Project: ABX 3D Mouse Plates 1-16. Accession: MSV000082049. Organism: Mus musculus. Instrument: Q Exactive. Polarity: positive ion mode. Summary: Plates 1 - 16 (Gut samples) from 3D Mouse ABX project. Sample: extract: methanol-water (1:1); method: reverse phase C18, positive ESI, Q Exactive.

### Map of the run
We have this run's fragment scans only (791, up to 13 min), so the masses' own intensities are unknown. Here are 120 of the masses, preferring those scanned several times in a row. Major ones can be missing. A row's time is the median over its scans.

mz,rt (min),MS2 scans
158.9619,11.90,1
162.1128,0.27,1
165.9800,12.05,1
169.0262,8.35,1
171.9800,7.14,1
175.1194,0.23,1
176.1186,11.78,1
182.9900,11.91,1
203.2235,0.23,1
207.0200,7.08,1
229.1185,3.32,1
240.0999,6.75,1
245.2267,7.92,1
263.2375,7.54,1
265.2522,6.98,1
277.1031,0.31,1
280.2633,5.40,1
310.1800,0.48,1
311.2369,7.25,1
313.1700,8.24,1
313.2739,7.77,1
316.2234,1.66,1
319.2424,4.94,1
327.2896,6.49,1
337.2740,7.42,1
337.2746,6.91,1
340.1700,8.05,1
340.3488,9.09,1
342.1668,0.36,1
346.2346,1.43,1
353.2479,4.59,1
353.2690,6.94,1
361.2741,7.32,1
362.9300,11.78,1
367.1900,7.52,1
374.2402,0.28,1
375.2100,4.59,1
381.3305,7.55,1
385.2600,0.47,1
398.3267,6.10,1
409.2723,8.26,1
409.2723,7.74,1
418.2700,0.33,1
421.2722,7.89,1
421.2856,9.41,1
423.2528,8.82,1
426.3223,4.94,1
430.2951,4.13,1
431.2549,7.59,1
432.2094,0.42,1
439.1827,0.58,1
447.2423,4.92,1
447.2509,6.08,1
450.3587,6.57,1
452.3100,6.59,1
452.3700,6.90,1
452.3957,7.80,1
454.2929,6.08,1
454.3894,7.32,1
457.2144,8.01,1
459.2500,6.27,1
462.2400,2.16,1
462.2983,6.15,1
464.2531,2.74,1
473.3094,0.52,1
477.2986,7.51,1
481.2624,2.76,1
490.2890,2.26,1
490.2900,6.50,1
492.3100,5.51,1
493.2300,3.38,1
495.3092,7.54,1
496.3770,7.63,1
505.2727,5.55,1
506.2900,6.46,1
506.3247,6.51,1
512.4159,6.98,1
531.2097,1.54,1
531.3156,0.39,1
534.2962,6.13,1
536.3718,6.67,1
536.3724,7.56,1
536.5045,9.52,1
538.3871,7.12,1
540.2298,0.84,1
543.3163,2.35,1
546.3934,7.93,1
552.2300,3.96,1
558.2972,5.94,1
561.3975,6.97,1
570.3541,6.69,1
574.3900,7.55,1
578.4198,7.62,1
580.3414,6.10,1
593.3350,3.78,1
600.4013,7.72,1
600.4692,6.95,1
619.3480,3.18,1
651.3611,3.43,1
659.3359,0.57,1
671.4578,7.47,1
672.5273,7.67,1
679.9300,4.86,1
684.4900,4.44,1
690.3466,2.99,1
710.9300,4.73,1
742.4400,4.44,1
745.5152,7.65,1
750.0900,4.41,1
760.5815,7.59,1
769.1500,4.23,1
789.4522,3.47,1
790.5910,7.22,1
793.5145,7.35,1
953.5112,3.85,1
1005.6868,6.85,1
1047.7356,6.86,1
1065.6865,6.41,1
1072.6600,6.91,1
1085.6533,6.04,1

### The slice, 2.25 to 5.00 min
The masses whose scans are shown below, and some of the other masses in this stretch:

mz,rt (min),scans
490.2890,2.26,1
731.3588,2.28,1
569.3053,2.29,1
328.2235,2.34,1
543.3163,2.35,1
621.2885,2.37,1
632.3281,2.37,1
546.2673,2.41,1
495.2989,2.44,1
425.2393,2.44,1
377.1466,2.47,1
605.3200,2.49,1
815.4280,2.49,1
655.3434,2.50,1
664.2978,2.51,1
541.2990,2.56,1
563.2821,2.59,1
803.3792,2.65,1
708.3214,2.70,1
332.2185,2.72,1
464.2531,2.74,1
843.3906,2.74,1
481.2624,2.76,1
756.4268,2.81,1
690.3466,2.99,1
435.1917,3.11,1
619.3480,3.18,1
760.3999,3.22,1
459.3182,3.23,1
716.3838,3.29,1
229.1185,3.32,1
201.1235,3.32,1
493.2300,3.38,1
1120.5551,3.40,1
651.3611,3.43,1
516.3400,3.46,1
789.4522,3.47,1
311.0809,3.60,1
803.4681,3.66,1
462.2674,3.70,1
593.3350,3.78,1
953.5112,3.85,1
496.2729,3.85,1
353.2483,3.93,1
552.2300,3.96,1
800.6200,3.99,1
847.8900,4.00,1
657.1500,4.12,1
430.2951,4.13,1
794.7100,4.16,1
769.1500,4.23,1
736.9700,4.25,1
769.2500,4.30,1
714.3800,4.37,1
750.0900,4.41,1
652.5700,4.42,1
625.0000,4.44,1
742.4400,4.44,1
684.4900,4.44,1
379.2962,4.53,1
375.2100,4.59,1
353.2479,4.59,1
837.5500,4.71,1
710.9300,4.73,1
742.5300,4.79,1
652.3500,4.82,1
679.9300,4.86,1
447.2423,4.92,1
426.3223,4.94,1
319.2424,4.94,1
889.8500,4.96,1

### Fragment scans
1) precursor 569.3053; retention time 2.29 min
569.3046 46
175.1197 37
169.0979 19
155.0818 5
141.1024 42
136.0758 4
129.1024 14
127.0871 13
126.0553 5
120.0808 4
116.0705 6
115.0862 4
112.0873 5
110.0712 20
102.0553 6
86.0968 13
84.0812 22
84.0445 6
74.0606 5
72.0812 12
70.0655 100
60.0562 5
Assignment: The ion is C24H41N8O8+. A better scan would help confirm this. Confidence 0.92.

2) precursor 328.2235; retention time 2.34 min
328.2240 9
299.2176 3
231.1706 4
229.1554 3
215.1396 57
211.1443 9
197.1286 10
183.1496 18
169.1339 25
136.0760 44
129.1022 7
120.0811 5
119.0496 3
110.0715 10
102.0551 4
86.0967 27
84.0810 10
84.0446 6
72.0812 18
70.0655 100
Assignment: Assigned ions: 215.1396 C10H19N2O3+, 183.1496 C10H19N2O+, 169.1339 C9H17N2O+, 136.0760 C8H10NO+, 86.0967 C5H12N+, 70.0655 C4H8N+. [M+H]+ of C16H29N3O4; a weak lead is Ile-Pro-Val, CCC(C)C(N)C(=O)N1CCCC1C(=O)NC(C(=O)O)C(C)C or something close to it. Confidence 0.52.

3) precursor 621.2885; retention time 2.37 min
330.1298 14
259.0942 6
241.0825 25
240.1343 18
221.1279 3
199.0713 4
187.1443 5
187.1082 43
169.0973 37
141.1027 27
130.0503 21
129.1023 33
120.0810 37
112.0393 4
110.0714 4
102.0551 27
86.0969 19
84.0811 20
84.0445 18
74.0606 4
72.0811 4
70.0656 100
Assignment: Fragments: 187.1082 C8H15N2O3+, 70.0656 C4H8N+. Best ion formula, uncertain: C28H41N6O10+. Confidence 0.54.

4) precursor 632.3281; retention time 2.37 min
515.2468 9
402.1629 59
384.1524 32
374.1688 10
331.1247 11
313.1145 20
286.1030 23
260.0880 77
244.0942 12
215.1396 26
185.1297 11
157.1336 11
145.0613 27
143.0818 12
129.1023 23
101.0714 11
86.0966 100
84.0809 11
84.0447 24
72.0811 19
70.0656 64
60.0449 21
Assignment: Fragment formulas: 260.0880 C9H14N3O6+, 86.0966 C5H12N+, 70.0656 C4H8N+. C26H46N7O11+; most likely C26H45N7O11 as [M+H]+. No structure assigned. Confidence 0.72.

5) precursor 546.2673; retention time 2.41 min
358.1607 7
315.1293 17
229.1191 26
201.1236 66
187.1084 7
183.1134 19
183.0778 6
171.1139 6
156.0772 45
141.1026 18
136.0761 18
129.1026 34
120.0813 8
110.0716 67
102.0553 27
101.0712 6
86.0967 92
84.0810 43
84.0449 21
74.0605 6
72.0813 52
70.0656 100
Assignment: Best ion formula, uncertain: C23H37N7NaO7+. Another ion of the same compound would help confirm this. Confidence 0.68.

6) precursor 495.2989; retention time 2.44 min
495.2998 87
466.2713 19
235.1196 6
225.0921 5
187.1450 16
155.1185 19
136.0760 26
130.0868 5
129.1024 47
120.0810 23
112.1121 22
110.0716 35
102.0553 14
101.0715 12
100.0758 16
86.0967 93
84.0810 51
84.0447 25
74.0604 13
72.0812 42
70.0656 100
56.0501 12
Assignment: Fragments: 129.1024 C6H13N2O+, 110.0716 C5H8N3+, 86.0967 C5H12N+, 84.0810 C5H10N+, 72.0812 C4H10N+, 70.0656 C4H8N+. C28H39N4O4+; most likely C28H38N4O4 as [M+H]+. No structure assigned. Confidence 0.78.
Candidates for C28H38N4O4 [M+H]+, with the chance of each:
  0.17 O=C1CC2NCCCNCCCCN(CCCN1)C(=O)CCc1ccc(O)c(c1)Oc1ccc2cc1 (in silico)
  0.83 something else

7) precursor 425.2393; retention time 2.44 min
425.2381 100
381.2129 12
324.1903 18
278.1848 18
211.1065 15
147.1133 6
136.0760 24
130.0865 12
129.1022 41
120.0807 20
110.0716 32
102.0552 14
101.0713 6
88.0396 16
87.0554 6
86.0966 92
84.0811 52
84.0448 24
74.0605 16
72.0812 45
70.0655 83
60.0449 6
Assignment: Best ion formula, uncertain: C18H34N4NaO6+. Confidence 0.53.

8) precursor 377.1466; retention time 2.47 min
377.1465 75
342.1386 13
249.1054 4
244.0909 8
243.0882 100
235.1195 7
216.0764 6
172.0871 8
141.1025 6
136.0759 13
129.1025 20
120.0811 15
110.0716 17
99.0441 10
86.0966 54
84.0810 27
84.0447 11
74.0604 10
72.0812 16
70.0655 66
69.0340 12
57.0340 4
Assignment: Assigned ions: 243.0882 C12H11N4O2+, 70.0655 C4H8N+. [M+H]+ of C17H20N4O6, probably Riboflavin, Cc1cc2nc3c(=O)[nH]c(=O)nc-3n(CC(O)C(O)C(O)CO)c2cc1C. Confidence 0.87.
Candidates for C17H20N4O6 [M+H]+, with the chance of each:
  0.87 Riboflavin, Cc1cc2nc3c(=O)[nH]c(=O)nc-3n(CC(O)C(O)C(O)CO)c2cc1C
  0.13 something else

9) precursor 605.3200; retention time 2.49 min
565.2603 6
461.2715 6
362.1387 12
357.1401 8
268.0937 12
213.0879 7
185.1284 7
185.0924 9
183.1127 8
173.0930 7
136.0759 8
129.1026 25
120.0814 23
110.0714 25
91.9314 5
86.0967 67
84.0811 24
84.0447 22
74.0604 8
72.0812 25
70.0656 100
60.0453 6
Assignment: Small ions: 129.1026 C6H13N2O+, 110.0714 C5H8N3+, 86.0967 C5H12N+, 72.0812 C4H10N+, 70.0656 C4H8N+. Possible markers: 110.0714 (histidine immonium), 86.0967 (leucine or isoleucine immonium), 70.0656 (proline immonium).

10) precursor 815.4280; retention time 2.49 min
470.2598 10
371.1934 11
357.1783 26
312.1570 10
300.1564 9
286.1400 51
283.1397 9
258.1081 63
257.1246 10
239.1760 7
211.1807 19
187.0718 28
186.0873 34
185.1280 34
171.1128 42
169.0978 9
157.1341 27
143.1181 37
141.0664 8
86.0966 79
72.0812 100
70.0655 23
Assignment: Small ions: 157.1341 C8H17N2O+, 143.1181 C7H15N2O+, 86.0966 C5H12N+, 72.0812 C4H10N+, 70.0655 C4H8N+. Possible markers: 86.0966 (leucine or isoleucine immonium), 70.0655 (proline immonium).

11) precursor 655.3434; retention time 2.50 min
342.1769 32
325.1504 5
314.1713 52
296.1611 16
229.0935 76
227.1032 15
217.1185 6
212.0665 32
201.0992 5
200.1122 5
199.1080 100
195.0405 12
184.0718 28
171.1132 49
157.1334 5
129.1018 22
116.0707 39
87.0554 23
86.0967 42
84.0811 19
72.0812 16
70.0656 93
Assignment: Fragment formulas: 199.1080 C9H15N2O3+, 70.0656 C4H8N+. C28H47N8O10+; most likely C28H46N8O10 as [M+H]+. No structure assigned. Confidence 0.75.

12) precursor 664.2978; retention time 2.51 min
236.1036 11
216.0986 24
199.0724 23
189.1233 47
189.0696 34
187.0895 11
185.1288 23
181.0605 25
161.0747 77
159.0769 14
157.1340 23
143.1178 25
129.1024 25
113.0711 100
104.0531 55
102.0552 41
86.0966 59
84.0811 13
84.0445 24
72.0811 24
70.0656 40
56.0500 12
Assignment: Assigned ions: 161.0747 C6H13N2OS+, 113.0711 C5H9N2O+. C26H46N7O11S+; most likely C26H45N7O11S as [M+H]+. No structure assigned. Confidence 0.90.

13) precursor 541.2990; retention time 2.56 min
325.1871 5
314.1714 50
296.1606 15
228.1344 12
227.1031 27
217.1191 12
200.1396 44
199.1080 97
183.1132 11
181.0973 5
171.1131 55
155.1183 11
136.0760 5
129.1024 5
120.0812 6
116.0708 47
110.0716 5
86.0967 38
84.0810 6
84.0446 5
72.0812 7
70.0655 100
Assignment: Peaks explained: 199.1080 C9H15N2O3+, 70.0655 C4H8N+. C24H41N6O8+; most likely C24H40N6O8 as [M+H]+. No structure assigned. Confidence 0.80.

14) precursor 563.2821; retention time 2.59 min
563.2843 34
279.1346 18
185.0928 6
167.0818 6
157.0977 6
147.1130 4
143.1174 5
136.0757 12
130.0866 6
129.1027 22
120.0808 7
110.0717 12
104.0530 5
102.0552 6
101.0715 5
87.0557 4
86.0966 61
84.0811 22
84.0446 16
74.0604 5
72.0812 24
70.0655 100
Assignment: Elutes with scan 13, and together they fit one molecule, C24H40N6O8, as [M+H]+ there and [M+Na]+ here. From this scan alone: Candidate ion formulas, none certain: C25H43N2O12+, score 0.50. If C25H43N2O12+: assigned ions: 86.0966 C5H12N+, 84.0811 C5H10N+, 72.0812 C4H10N+, 70.0655 C4H8N+.

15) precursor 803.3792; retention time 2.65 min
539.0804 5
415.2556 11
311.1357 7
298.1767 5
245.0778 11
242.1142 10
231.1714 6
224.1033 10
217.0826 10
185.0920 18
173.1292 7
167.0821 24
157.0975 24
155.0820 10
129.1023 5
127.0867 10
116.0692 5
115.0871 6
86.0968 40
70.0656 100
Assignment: Fragment formulas: 167.0821 C8H11N2O2+, 157.0975 C7H13N2O2+, 86.0968 C5H12N+, 70.0656 C4H8N+. C33H55N8O15+; most likely C33H54N8O15 as [M+H]+. No structure assigned. Confidence 0.78. Class: Polypeptides.

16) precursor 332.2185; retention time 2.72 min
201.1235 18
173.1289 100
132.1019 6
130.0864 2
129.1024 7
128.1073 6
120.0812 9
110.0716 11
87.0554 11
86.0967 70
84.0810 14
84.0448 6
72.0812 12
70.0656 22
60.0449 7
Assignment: Fragment formulas: 173.1289 C8H17N2O2+, 86.0967 C5H12N+. C15H30N3O5+; most likely C15H29N3O5 as [M+H]+. No structure assigned. Confidence 0.96.
Candidates for C15H29N3O5 [M+H]+, with the chance of each:
  0.16 Ser-Ile-Ile, CCC(C)C(NC(=O)C(NC(=O)C(N)CO)C(C)CC)C(=O)O
  0.10 Ser-Ile-Leu, CCC(C)C(NC(=O)C(N)CO)C(=O)NC(CC(C)C)C(=O)O
  0.04 Ser-Leu-Leu, CC(C)CC(NC(=O)C(CC(C)C)NC(=O)C(N)CO)C(=O)O
  0.04 Ser-Leu-Ile, CCC(C)C(NC(=O)C(CC(C)C)NC(=O)C(N)CO)C(=O)O
  0.66 something else

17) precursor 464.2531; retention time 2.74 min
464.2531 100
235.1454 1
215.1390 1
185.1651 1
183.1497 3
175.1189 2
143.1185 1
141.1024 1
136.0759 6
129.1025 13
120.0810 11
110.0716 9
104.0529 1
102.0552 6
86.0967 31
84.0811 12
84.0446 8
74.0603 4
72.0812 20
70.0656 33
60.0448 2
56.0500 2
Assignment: Best ion formula, uncertain: C25H35N3NaO4+. Another ion of the same compound would help confirm this. Confidence 0.84.

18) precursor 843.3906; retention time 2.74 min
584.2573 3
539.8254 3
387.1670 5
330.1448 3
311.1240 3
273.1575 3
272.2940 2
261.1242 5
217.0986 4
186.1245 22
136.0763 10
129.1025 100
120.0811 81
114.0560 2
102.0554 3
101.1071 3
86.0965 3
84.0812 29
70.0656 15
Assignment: Assigned product ions: 186.1245 C8H16N3O2+, 136.0763 C8H10NO+, 129.1025 C6H13N2O+, 120.0811 C8H10N+, 84.0812 C5H10N+, 70.0656 C4H8N+. Best ion formula, uncertain: C39H55N8O13+. Confidence 0.83.

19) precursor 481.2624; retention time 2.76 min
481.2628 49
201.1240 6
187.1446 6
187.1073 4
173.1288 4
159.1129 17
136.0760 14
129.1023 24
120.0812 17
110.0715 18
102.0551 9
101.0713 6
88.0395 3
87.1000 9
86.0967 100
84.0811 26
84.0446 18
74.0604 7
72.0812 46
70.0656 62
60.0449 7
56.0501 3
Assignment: Small ions: 129.1023 C6H13N2O+, 86.0967 C5H12N+, 84.0811 C5H10N+, 72.0812 C4H10N+, 70.0656 C4H8N+. Possible markers: 86.0967 (leucine or isoleucine immonium), 84.0811 (lysine or pipecolate immonium), 70.0656 (proline immonium).

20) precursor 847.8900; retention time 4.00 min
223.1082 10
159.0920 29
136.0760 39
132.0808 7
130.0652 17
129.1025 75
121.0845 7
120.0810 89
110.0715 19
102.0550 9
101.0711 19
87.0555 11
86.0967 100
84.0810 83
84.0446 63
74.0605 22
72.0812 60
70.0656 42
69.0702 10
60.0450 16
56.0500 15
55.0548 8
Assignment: Small ions: 129.1025 C6H13N2O+, 120.0810 C8H10N+, 86.0967 C5H12N+, 84.0810 C5H10N+, 84.0446 C4H6NO+. Possible markers: 120.0810 (phenylalanine immonium), 86.0967 (leucine or isoleucine immonium), 84.0810 (lysine or pipecolate immonium).

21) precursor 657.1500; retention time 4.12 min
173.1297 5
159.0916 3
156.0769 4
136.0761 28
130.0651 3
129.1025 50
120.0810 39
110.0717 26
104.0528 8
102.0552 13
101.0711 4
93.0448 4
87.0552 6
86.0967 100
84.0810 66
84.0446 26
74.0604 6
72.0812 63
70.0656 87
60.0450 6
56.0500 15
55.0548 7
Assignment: Small ions: 129.1025 C6H13N2O+, 86.0967 C5H12N+, 84.0810 C5H10N+, 72.0812 C4H10N+, 70.0656 C4H8N+. Possible markers: 86.0967 (leucine or isoleucine immonium), 84.0810 (lysine or pipecolate immonium), 70.0656 (proline immonium). Candidate ion formulas, none certain: C21H33N6O14S2+, score 0.10.

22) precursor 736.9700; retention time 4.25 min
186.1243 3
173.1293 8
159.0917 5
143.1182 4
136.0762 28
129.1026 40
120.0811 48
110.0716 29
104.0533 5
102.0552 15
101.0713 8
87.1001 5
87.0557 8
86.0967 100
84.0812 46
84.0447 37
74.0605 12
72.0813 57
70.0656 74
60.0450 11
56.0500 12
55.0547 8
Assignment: Small ions: 120.0811 C8H10N+, 86.0967 C5H12N+, 84.0812 C5H10N+, 72.0813 C4H10N+, 70.0656 C4H8N+. Possible markers: 120.0811 (phenylalanine immonium), 86.0967 (leucine or isoleucine immonium), 84.0812 (lysine or pipecolate immonium).

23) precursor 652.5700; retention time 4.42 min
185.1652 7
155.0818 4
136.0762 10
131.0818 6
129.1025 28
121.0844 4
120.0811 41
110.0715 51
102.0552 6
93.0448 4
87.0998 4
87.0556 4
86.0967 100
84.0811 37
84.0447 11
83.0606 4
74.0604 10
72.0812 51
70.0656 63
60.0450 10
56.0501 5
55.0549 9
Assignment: Small ions: 120.0811 C8H10N+, 110.0715 C5H8N3+, 86.0967 C5H12N+, 72.0812 C4H10N+, 70.0656 C4H8N+. Possible markers: 120.0811 (phenylalanine immonium), 110.0715 (histidine immonium), 86.0967 (leucine or isoleucine immonium).

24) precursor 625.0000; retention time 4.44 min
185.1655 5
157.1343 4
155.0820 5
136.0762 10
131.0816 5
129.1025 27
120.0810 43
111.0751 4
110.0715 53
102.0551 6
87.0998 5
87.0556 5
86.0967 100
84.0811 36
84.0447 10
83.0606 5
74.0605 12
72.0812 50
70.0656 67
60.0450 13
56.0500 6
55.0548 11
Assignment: Small ions: 120.0810 C8H10N+, 110.0715 C5H8N3+, 86.0967 C5H12N+, 72.0812 C4H10N+, 70.0656 C4H8N+. Possible markers: 120.0810 (phenylalanine immonium), 110.0715 (histidine immonium), 86.0967 (leucine or isoleucine immonium).

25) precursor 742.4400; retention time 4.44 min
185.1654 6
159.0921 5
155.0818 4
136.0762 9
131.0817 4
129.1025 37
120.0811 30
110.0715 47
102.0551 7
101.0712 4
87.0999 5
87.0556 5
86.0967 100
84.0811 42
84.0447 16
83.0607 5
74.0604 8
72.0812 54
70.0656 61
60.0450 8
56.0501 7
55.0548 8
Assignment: Small ions: 110.0715 C5H8N3+, 86.0967 C5H12N+, 84.0811 C5H10N+, 72.0812 C4H10N+, 70.0656 C4H8N+. Possible markers: 110.0715 (histidine immonium), 86.0967 (leucine or isoleucine immonium), 84.0811 (lysine or pipecolate immonium).

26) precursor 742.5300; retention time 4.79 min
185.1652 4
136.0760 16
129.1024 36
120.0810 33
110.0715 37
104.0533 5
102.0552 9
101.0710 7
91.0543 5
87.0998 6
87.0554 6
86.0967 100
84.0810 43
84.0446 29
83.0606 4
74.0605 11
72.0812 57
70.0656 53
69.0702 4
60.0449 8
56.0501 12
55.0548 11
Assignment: Small ions: 110.0715 C5H8N3+, 86.0967 C5H12N+, 84.0810 C5H10N+, 72.0812 C4H10N+, 70.0656 C4H8N+. Possible markers: 110.0715 (histidine immonium), 86.0967 (leucine or isoleucine immonium), 84.0810 (lysine or pipecolate immonium).

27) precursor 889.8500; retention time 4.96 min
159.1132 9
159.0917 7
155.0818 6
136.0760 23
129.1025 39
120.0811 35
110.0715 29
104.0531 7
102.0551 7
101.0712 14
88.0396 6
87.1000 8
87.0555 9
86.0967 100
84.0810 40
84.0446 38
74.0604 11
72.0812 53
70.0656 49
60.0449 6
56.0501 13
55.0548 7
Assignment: Small ions: 129.1025 C6H13N2O+, 86.0967 C5H12N+, 84.0810 C5H10N+, 72.0812 C4H10N+, 70.0656 C4H8N+. Possible markers: 86.0967 (leucine or isoleucine immonium), 84.0810 (lysine or pipecolate immonium), 70.0656 (proline immonium).

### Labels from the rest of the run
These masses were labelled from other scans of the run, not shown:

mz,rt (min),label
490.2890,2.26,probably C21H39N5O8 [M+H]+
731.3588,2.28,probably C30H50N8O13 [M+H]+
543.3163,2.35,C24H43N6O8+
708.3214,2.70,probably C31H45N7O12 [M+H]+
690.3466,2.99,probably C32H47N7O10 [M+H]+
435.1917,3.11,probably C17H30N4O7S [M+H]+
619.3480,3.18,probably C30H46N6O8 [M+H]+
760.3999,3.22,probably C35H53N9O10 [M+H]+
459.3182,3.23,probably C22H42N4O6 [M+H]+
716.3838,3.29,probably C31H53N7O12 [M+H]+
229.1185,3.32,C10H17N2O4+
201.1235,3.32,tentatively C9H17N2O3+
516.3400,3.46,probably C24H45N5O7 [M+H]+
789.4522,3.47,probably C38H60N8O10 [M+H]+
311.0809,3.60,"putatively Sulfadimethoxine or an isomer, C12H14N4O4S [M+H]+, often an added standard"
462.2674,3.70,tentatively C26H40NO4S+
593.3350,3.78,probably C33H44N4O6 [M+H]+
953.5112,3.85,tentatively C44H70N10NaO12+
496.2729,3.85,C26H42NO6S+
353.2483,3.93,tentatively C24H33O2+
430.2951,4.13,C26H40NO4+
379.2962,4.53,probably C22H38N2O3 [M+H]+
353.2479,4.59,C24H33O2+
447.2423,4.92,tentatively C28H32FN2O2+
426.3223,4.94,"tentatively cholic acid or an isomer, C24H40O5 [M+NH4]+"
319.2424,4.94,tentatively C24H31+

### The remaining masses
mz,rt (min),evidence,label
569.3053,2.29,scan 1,probably C24H41N8O8+
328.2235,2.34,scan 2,"tentatively Ile-Pro-Val or an isomer, C16H29N3O4 [M+H]+"
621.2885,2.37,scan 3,tentatively C28H41N6O10+
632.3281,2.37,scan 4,probably C26H45N7O11 [M+H]+
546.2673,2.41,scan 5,tentatively C23H37N7NaO7+
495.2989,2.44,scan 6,probably C28H38N4O4 [M+H]+
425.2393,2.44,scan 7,tentatively C18H34N4NaO6+
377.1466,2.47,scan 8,"likely Riboflavin, C17H20N4O6 [M+H]+"
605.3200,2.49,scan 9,unknown
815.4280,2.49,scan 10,unknown
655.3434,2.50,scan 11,probably C28H46N8O10 [M+H]+
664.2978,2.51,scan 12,probably C26H45N7O11S [M+H]+
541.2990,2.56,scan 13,probably C24H40N6O8 [M+H]+
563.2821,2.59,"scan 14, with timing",probably [M+Na]+ of the molecule that gives 541.2990 (C24H40N6O8)
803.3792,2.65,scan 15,probably C33H54N8O15 [M+H]+
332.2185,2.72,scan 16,probably C15H29N3O5 [M+H]+
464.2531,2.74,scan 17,tentatively C25H35N3NaO4+
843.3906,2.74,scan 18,tentatively C39H55N8O13+
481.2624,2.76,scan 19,unknown
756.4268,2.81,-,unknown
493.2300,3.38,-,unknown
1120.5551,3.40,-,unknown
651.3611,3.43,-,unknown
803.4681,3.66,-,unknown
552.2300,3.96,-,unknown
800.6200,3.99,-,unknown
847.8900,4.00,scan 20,unknown
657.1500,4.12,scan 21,unknown
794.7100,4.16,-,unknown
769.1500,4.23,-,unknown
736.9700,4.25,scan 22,unknown
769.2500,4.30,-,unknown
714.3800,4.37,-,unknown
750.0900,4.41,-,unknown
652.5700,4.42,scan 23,unknown
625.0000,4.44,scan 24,unknown
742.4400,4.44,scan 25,unknown
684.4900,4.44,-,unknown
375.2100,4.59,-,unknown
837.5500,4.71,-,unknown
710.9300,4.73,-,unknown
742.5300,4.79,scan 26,unknown
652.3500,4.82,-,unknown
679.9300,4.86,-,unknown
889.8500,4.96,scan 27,unknown

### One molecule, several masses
- At 2.56 min, 2 masses probably come from one molecule, C24H40N6O8: 541.2990 [M+H]+ and 563.2821 [M+Na]+.